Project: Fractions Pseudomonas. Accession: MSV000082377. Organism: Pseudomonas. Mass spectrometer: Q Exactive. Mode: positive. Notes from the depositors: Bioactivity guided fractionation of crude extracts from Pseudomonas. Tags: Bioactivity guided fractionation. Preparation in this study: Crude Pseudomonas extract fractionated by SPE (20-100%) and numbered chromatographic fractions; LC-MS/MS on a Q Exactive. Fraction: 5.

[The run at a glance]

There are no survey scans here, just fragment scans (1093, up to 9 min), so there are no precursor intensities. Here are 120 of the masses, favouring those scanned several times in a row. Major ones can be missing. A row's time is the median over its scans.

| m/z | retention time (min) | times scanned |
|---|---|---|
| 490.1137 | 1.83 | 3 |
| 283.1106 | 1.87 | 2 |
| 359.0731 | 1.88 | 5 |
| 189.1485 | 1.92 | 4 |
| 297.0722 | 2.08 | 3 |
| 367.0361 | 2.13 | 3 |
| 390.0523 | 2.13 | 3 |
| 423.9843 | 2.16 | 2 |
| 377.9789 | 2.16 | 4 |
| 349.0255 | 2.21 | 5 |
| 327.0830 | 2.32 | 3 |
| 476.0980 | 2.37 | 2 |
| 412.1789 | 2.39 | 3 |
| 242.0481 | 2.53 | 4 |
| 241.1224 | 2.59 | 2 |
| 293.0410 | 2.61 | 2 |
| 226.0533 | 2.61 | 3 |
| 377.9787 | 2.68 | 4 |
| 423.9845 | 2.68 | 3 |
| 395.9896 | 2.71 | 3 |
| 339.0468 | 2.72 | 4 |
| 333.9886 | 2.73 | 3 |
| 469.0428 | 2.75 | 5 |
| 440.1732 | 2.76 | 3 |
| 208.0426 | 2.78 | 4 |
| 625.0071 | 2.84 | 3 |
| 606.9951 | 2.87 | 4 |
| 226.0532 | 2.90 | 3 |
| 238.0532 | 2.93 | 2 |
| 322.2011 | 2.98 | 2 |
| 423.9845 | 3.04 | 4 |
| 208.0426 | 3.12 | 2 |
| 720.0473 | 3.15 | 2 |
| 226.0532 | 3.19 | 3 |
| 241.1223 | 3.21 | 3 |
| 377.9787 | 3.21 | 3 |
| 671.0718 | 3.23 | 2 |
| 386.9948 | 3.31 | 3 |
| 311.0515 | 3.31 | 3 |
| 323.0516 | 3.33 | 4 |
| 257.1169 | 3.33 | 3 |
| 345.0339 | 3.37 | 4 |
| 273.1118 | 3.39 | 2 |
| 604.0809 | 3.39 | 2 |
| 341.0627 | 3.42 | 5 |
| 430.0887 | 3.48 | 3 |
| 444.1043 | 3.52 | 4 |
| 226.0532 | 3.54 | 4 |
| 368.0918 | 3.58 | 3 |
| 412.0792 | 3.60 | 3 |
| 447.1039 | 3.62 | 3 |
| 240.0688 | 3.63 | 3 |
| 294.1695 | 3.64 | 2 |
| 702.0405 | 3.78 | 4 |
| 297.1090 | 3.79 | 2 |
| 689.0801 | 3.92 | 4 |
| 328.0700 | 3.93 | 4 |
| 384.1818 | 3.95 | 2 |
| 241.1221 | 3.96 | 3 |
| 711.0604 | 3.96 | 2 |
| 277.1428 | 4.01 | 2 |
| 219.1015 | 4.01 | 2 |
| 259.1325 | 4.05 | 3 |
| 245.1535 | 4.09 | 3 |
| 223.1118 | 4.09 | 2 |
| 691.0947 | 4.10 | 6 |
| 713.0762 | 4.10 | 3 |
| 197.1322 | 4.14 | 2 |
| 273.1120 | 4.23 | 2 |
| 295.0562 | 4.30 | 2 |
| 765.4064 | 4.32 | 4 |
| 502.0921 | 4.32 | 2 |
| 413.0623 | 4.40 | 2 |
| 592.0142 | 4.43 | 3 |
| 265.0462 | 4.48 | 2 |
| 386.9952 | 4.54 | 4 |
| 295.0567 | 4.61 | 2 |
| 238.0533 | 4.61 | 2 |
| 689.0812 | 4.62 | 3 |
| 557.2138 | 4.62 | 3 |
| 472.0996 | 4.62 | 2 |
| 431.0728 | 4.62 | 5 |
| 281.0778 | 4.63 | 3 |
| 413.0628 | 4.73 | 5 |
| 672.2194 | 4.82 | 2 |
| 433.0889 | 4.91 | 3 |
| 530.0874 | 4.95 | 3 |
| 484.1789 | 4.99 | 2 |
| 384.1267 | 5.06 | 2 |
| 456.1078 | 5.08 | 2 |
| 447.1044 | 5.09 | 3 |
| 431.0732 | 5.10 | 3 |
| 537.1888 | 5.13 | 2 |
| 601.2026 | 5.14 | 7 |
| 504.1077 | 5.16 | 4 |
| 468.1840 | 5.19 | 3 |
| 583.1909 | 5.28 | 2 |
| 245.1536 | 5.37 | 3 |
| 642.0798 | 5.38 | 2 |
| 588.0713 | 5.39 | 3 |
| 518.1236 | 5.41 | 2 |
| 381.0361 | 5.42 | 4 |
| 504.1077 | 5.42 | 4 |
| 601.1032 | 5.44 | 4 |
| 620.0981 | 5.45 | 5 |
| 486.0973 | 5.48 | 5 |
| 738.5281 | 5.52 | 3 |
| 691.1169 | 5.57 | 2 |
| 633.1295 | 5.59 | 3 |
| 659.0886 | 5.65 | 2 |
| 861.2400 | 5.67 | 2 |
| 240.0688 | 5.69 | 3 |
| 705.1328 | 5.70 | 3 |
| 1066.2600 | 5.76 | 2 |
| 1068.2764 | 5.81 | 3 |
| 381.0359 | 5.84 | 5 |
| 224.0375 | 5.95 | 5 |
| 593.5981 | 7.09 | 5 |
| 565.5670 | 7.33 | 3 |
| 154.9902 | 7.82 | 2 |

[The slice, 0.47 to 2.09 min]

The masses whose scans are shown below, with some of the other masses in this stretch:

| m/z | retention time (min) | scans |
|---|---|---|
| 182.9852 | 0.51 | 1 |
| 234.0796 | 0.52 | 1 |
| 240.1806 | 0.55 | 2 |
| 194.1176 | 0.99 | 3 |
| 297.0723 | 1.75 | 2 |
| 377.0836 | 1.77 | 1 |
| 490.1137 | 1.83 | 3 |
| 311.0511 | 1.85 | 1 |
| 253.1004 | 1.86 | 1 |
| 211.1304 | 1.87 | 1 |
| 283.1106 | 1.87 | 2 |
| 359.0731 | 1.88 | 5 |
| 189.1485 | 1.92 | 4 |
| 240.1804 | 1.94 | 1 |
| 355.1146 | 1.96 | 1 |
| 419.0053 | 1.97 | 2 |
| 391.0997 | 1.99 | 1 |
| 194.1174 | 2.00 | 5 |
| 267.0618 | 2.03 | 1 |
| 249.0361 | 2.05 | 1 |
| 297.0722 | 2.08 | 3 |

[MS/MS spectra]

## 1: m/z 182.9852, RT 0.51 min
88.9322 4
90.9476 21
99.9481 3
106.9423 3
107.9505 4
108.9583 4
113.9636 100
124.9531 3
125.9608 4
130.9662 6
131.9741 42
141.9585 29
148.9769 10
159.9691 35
Probably not a sample metabolite as such: iron adduct ion, FeC5H7N2O2+.

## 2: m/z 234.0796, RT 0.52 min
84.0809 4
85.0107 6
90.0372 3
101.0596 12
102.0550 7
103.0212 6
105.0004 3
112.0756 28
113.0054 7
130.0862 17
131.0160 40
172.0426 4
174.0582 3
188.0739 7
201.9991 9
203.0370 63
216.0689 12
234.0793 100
Ion C9H16NO4S+, likely [M+H]+ of C9H15NO4S; structure open.
Fragment ions:
  84.0809 C5H10N+
  85.0107 C4H5S+
  90.0372 C3H8NS+
  101.0596 C5H9O2+
  102.0550 C4H8NO2+
  103.0212 C4H7OS+
  105.0004 C3H5O2S+
  112.0756 C6H10NO+
  113.0054 C5H5OS+
  130.0862 C6H12NO2+
  131.0160 C5H7O2S+
  172.0426 C7H10NO2S+ (loss of C2H6O2)
  174.0582 C7H12NO2S+ (loss of C2H4O2)
  188.0739 C8H14NO2S+ (loss of CH2O2)
  203.0370 C8H11O4S+ (loss of CH5N)
  216.0689 C9H14NO3S+ (loss of H2O)
  234.0793 precursor

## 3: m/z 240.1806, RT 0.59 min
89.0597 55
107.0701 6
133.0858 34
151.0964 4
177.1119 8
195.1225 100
[M+NH4]+ of C10H22O5, probably 3,6,9,12-Tetraoxatetradecan-1-ol, CCOCCOCCOCCOCCO. Class: Organooxygen compounds.
Ranked candidates for C10H22O5 [M+NH4]+:
  3,6,9,12-Tetraoxatetradecan-1-ol, CCOCCOCCOCCOCCO 0.73
  other 0.27
Fragment ions:
  89.0597 C4H9O2+
  107.0701 C4H11O3+
  151.0964 C6H15O4+ (loss of C4H11NO)
  177.1119 C8H17O4+
  195.1225 C8H19O5+ (loss of C2H7N)

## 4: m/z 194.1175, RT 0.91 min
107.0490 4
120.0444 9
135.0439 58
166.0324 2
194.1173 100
Ion C11H16NO2+, likely [M+H]+ of C11H15NO2; structure open.
Ranked candidates for C11H15NO2 [M+H]+:
  1,3-Benzodioxolylbutanamine, CCC(N)Cc1ccc2c(c1)OCO2 0.06
  CNC(C)Cc1cccc(C(=O)O)c1 (in silico) 0.05
  other 0.89
Fragment ions:
  107.0490 C7H7O+ (loss of C4H9NO)
  120.0444 C7H6NO+ (loss of C4H10O)
  135.0439 C8H7O2+ (loss of C3H9N)
  194.1173 precursor

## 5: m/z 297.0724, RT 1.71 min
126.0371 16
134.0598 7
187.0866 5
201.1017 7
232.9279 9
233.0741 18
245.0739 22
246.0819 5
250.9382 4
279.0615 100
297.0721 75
Tentative composition C13H17N2O2S2+.
Fragment ions:
  126.0371 C6H8NS+
  134.0598 C8H8NO+
  187.0866 C11H11N2O+
  201.1017 C12H13N2O+ (loss of CH4OS2)
  233.0741 C12H13N2OS+ (loss of CH4OS)
  245.0739 C13H13N2OS+
  279.0615 C13H15N2OS2+ (loss of H2O)
  297.0721 precursor

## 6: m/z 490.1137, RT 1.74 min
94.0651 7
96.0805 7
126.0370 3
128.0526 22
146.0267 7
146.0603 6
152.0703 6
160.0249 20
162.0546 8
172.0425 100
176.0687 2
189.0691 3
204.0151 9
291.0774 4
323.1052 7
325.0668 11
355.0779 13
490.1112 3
Low-mass fragments fit 96.0805 C6H10N+, 94.0651 C6H8N+. No formula scored well. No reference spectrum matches.

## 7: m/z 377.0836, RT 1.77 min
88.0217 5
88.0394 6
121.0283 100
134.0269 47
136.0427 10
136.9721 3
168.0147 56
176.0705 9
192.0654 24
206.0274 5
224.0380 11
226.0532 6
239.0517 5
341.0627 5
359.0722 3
Ion C14H21N2O6S2+, likely [M+H]+ of C14H20N2O6S2; structure open.
Fragment ions:
  88.0217 C3H6NS+
  88.0394 C3H6NO2+
  121.0283 C7H5O2+
  134.0269 C4H8NO2S+
  136.0427 C4H10NO2S+
  168.0147 C4H10NO2S2+
  176.0705 C10H10NO2+
  192.0654 C10H10NO3+
  206.0274 C10H8NO2S+
  224.0380 C10H10NO3S+
  226.0532 C10H12NO3S+
  239.0517 C7H15N2O3S2+
  341.0627 C14H17N2O4S2+ (loss of 2 H2O)

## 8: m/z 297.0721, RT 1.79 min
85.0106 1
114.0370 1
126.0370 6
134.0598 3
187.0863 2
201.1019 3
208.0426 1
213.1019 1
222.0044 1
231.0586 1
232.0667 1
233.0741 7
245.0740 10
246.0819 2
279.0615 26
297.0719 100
Tentative composition C13H17N2O2S2+.
Fragment ions:
  85.0106 C4H5S+
  126.0370 C6H8NS+
  134.0598 C8H8NO+
  187.0863 C11H11N2O+
  201.1019 C12H13N2O+ (loss of CH4OS2)
  231.0586 C12H11N2OS+
  233.0741 C12H13N2OS+ (loss of CH4OS)
  245.0740 C13H13N2OS+
  279.0615 C13H15N2OS2+ (loss of H2O)
  297.0719 precursor

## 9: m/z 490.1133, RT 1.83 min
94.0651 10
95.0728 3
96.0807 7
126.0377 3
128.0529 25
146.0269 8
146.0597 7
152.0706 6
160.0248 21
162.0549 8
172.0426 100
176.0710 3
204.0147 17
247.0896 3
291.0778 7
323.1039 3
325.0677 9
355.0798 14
Low-mass fragments fit 152.0706 C8H10NO2+, 96.0807 C6H10N+, 94.0651 C6H8N+. Ranked ion formulas (unconfirmed): C18H24N3O11S+ 0.11. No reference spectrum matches.

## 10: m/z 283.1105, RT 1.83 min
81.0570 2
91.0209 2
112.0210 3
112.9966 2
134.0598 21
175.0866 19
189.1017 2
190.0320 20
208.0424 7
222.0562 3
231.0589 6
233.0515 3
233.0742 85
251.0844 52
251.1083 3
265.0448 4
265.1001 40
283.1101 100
Ion C13H19N2O3S+, likely [M+H]+ of C13H18N2O3S; structure open.
Fragment ions:
  134.0598 C8H8NO+
  175.0866 C10H11N2O+
  190.0320 C10H8NOS+
  208.0424 C10H10NO2S+ (loss of C3H9NO)
  231.0589 C12H11N2OS+
  233.0742 C12H13N2OS+
  251.0844 C12H15N2O2S+ (loss of CH4O)
  265.1001 C13H17N2O2S+ (loss of H2O)
  283.1101 precursor

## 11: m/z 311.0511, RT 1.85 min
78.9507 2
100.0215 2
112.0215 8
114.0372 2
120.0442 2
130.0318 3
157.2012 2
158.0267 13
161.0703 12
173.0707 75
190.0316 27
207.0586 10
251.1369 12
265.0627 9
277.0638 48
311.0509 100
Tentatively O=C(O)C1CSC(C2CSC(c3ccccc3O)=N2)N1 (C13H14N2O3S2, [M+H]+).
Ranked candidates for C13H14N2O3S2 [M+H]+:
  O=C(O)C1CSC(C2CSC(c3ccccc3O)=N2)N1 0.52
  other 0.48
Fragment ions:
  112.0215 C5H6NS+
  130.0318 C5H8NOS+
  158.0267 C6H8NO2S+
  161.0703 C9H9N2O+
  173.0707 C10H9N2O+
  190.0316 C10H8NOS+
  207.0586 C10H11N2OS+
  265.0627 C12H13N2O3S+ (loss of CH2S)
  277.0638 C13H13N2O3S+ (loss of H2S)
  311.0509 precursor

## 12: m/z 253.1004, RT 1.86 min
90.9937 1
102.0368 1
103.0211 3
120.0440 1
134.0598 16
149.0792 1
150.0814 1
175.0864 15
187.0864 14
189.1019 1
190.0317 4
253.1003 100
Ion formula C12H17N2O2S+; adduct and structure open.
Fragment ions:
  102.0368 C4H8NS+
  103.0211 C4H7OS+
  120.0440 C7H6NO+
  134.0598 C8H8NO+
  175.0864 C10H11N2O+ (loss of C2H6OS)
  187.0864 C11H11N2O+
  189.1019 C11H13N2O+ (loss of CH4OS)
  190.0317 C10H8NOS+
  253.1003 precursor

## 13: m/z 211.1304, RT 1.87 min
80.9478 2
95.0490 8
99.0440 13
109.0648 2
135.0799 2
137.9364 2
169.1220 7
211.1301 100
Tentative composition C10H20NaO3+.
Ranked candidates for C10H20O3 [M+Na]+:
  Promoxolane, CC(C)C1(C(C)C)OCC(CO)O1 0.25
  other 0.75
Fragment ions:
  95.0490 C6H7O+
  99.0440 C5H7O2+
  109.0648 C7H9O+
  169.1220 C10H17O2+
  211.1301 precursor

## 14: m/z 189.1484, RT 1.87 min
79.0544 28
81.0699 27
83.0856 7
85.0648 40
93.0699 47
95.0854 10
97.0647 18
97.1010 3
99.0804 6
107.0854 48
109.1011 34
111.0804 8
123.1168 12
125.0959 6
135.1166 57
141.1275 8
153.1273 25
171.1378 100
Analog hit: gamma-Decalactone | CCCCCCC1CCC(=O)O1 | [M+H]+ | delta +18.0106 | +H2O. 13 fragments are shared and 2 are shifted. That gives C10H21O3+. Treat the relationship as a lead only.
Fragment ions:
  79.0544 C6H7+
  81.0699 C6H9+
  83.0856 C6H11+
  85.0648 C5H9O+
  93.0699 C7H9+
  95.0854 C7H11+
  97.0647 C6H9O+
  99.0804 C6H11O+ (loss of C4H10O2)
  107.0854 C8H11+
  109.1011 C8H13+
  111.0804 C7H11O+
  125.0959 C8H13O+
  135.1166 C10H15+ (loss of 3 H2O)
  153.1273 C10H17O+ (loss of 2 H2O)
  171.1378 C10H19O2+ (loss of H2O)

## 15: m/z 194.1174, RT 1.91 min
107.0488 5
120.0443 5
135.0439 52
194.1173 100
Ion formula C11H16NO2+; adduct and structure open.
Fragment ions:
  107.0488 C7H7O+ (loss of C4H9NO)
  120.0443 C7H6NO+ (loss of C4H10O)
  135.0439 C8H7O2+ (loss of C3H9N)
  194.1173 precursor

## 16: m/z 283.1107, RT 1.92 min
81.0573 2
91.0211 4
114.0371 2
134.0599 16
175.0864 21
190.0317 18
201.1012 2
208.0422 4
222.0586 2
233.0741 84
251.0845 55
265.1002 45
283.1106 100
Ion C13H19N2O3S+, likely [M+H]+ of C13H18N2O3S; structure open.
Fragment ions:
  91.0211 C3H7OS+
  134.0599 C8H8NO+
  175.0864 C10H11N2O+
  190.0317 C10H8NOS+
  208.0422 C10H10NO2S+ (loss of C3H9NO)
  233.0741 C12H13N2OS+
  251.0845 C12H15N2O2S+ (loss of CH4O)
  265.1002 C13H17N2O2S+ (loss of H2O)
  283.1106 precursor

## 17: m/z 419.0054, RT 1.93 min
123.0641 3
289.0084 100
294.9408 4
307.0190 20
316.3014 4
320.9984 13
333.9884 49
Probably not a sample metabolite as such: iron adduct ion, FeC17H15O9+.

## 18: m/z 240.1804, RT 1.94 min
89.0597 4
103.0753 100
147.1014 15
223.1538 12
Tetraglyme, COCCOCCOCCOCCOC; C10H22O5, [M+NH4]+. No standard was run. Class: Organooxygen compounds.
Ranked candidates for C10H22O5 [M+NH4]+:
  Tetraglyme, COCCOCCOCCOCCOC 0.97
  other 0.03
Fragment ions:
  103.0753 C5H11O2+
  147.1014 C7H15O3+
  223.1538 C10H23O5+ (loss of NH3)

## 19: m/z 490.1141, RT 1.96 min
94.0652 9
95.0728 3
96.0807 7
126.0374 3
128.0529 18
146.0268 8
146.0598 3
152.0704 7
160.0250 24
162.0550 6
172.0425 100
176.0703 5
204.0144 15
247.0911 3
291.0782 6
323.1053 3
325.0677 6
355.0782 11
Low-mass fragments fit 96.0807 C6H10N+, 94.0652 C6H8N+. No formula scored well. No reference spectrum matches.

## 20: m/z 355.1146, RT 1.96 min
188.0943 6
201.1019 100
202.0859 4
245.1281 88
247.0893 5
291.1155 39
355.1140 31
Ranked ion formulas (unconfirmed): C16H23N2O3S2+ 0.52. Top candidate: [M+H]+ of C16H22N2O3S2. Under C16H23N2O3S2+: assigned product ions: 291.1155 C15H19N2O2S+, 247.0893 C13H15N2OS+, 245.1281 C14H17N2O2+, 202.0859 C12H12NO2+, 201.1019 C12H13N2O+. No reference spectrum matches.

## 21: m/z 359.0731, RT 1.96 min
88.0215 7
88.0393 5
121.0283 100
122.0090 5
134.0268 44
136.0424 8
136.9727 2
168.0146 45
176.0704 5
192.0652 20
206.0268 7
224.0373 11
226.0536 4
Ion C14H19N2O5S2+, likely [M+H]+ of C14H18N2O5S2; structure open.
Fragment ions:
  88.0215 C3H6NS+
  88.0393 C3H6NO2+
  121.0283 C7H5O2+
  134.0268 C4H8NO2S+
  136.0424 C4H10NO2S+
  168.0146 C4H10NO2S2+
  176.0704 C10H10NO2+
  192.0652 C10H10NO3+
  206.0268 C10H8NO2S+
  224.0373 C10H10NO3S+

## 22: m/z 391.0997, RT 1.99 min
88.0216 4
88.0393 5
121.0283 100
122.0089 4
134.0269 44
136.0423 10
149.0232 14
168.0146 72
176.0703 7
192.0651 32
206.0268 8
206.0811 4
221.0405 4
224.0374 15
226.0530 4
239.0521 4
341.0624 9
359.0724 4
Ion C15H23N2O6S2+, likely [M+H]+ of C15H22N2O6S2; structure open.
Fragment ions:
  88.0216 C3H6NS+
  88.0393 C3H6NO2+
  121.0283 C7H5O2+
  134.0269 C4H8NO2S+
  136.0423 C4H10NO2S+
  149.0232 C8H5O3+
  168.0146 C4H10NO2S2+
  176.0703 C10H10NO2+
  192.0651 C10H10NO3+
  206.0268 C10H8NO2S+
  221.0405 C7H13N2O2S2+
  224.0374 C10H10NO3S+
  341.0624 C14H17N2O4S2+

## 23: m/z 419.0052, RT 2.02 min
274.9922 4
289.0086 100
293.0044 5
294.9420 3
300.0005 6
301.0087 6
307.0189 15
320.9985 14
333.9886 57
Probably not a sample metabolite as such: iron adduct ion, FeC17H15O9+.

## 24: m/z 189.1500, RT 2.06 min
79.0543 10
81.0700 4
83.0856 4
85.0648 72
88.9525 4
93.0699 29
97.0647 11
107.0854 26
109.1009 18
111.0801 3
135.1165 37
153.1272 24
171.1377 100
Low-mass fragments fit 135.1165 C10H15+, 85.0648 C5H9O+. No formula scored well. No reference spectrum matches.

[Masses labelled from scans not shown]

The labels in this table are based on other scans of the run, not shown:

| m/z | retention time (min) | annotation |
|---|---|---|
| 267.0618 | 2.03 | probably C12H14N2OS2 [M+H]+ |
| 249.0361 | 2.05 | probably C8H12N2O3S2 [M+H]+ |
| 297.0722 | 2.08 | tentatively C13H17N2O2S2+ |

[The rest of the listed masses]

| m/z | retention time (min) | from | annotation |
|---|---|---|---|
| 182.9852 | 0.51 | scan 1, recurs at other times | probably an iron adduct ion (perhaps background, or a peak's tail) |
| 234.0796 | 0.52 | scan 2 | probably C9H15NO4S [M+H]+ |
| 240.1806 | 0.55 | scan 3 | likely 3,6,9,12-Tetraoxatetradecan-1-ol, C10H22O5 [M+NH4]+, usually a lab contaminant |
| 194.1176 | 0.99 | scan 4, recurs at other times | probably C11H15NO2 [M+H]+ (perhaps background, or a peak's tail) |
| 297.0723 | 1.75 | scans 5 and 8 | tentatively C13H17N2O2S2+ |
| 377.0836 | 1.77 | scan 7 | probably C14H20N2O6S2 [M+H]+ |
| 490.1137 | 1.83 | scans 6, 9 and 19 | unknown |
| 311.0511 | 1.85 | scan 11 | tentatively O=C(O)C1CSC(C2CSC(c3ccccc3O)=N2)N1, C13H14N2O3S2 [M+H]+ |
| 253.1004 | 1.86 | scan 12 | C12H17N2O2S+ |
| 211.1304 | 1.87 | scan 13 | tentatively C10H20NaO3+ |
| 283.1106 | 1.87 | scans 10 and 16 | probably C13H18N2O3S [M+H]+ |
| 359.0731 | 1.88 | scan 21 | probably C14H18N2O5S2 [M+H]+ |
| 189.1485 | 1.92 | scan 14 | C10H21O3+ |
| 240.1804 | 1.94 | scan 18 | Tetraglyme, C10H22O5 [M+NH4]+, usually a lab contaminant |
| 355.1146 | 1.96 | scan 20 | unknown |
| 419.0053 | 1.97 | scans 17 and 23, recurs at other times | probably an iron adduct ion (perhaps background, or a peak's tail) |
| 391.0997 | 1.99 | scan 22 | probably C15H22N2O6S2 [M+H]+ |
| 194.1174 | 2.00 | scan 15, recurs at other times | C11H16NO2+ (perhaps background, or a peak's tail) |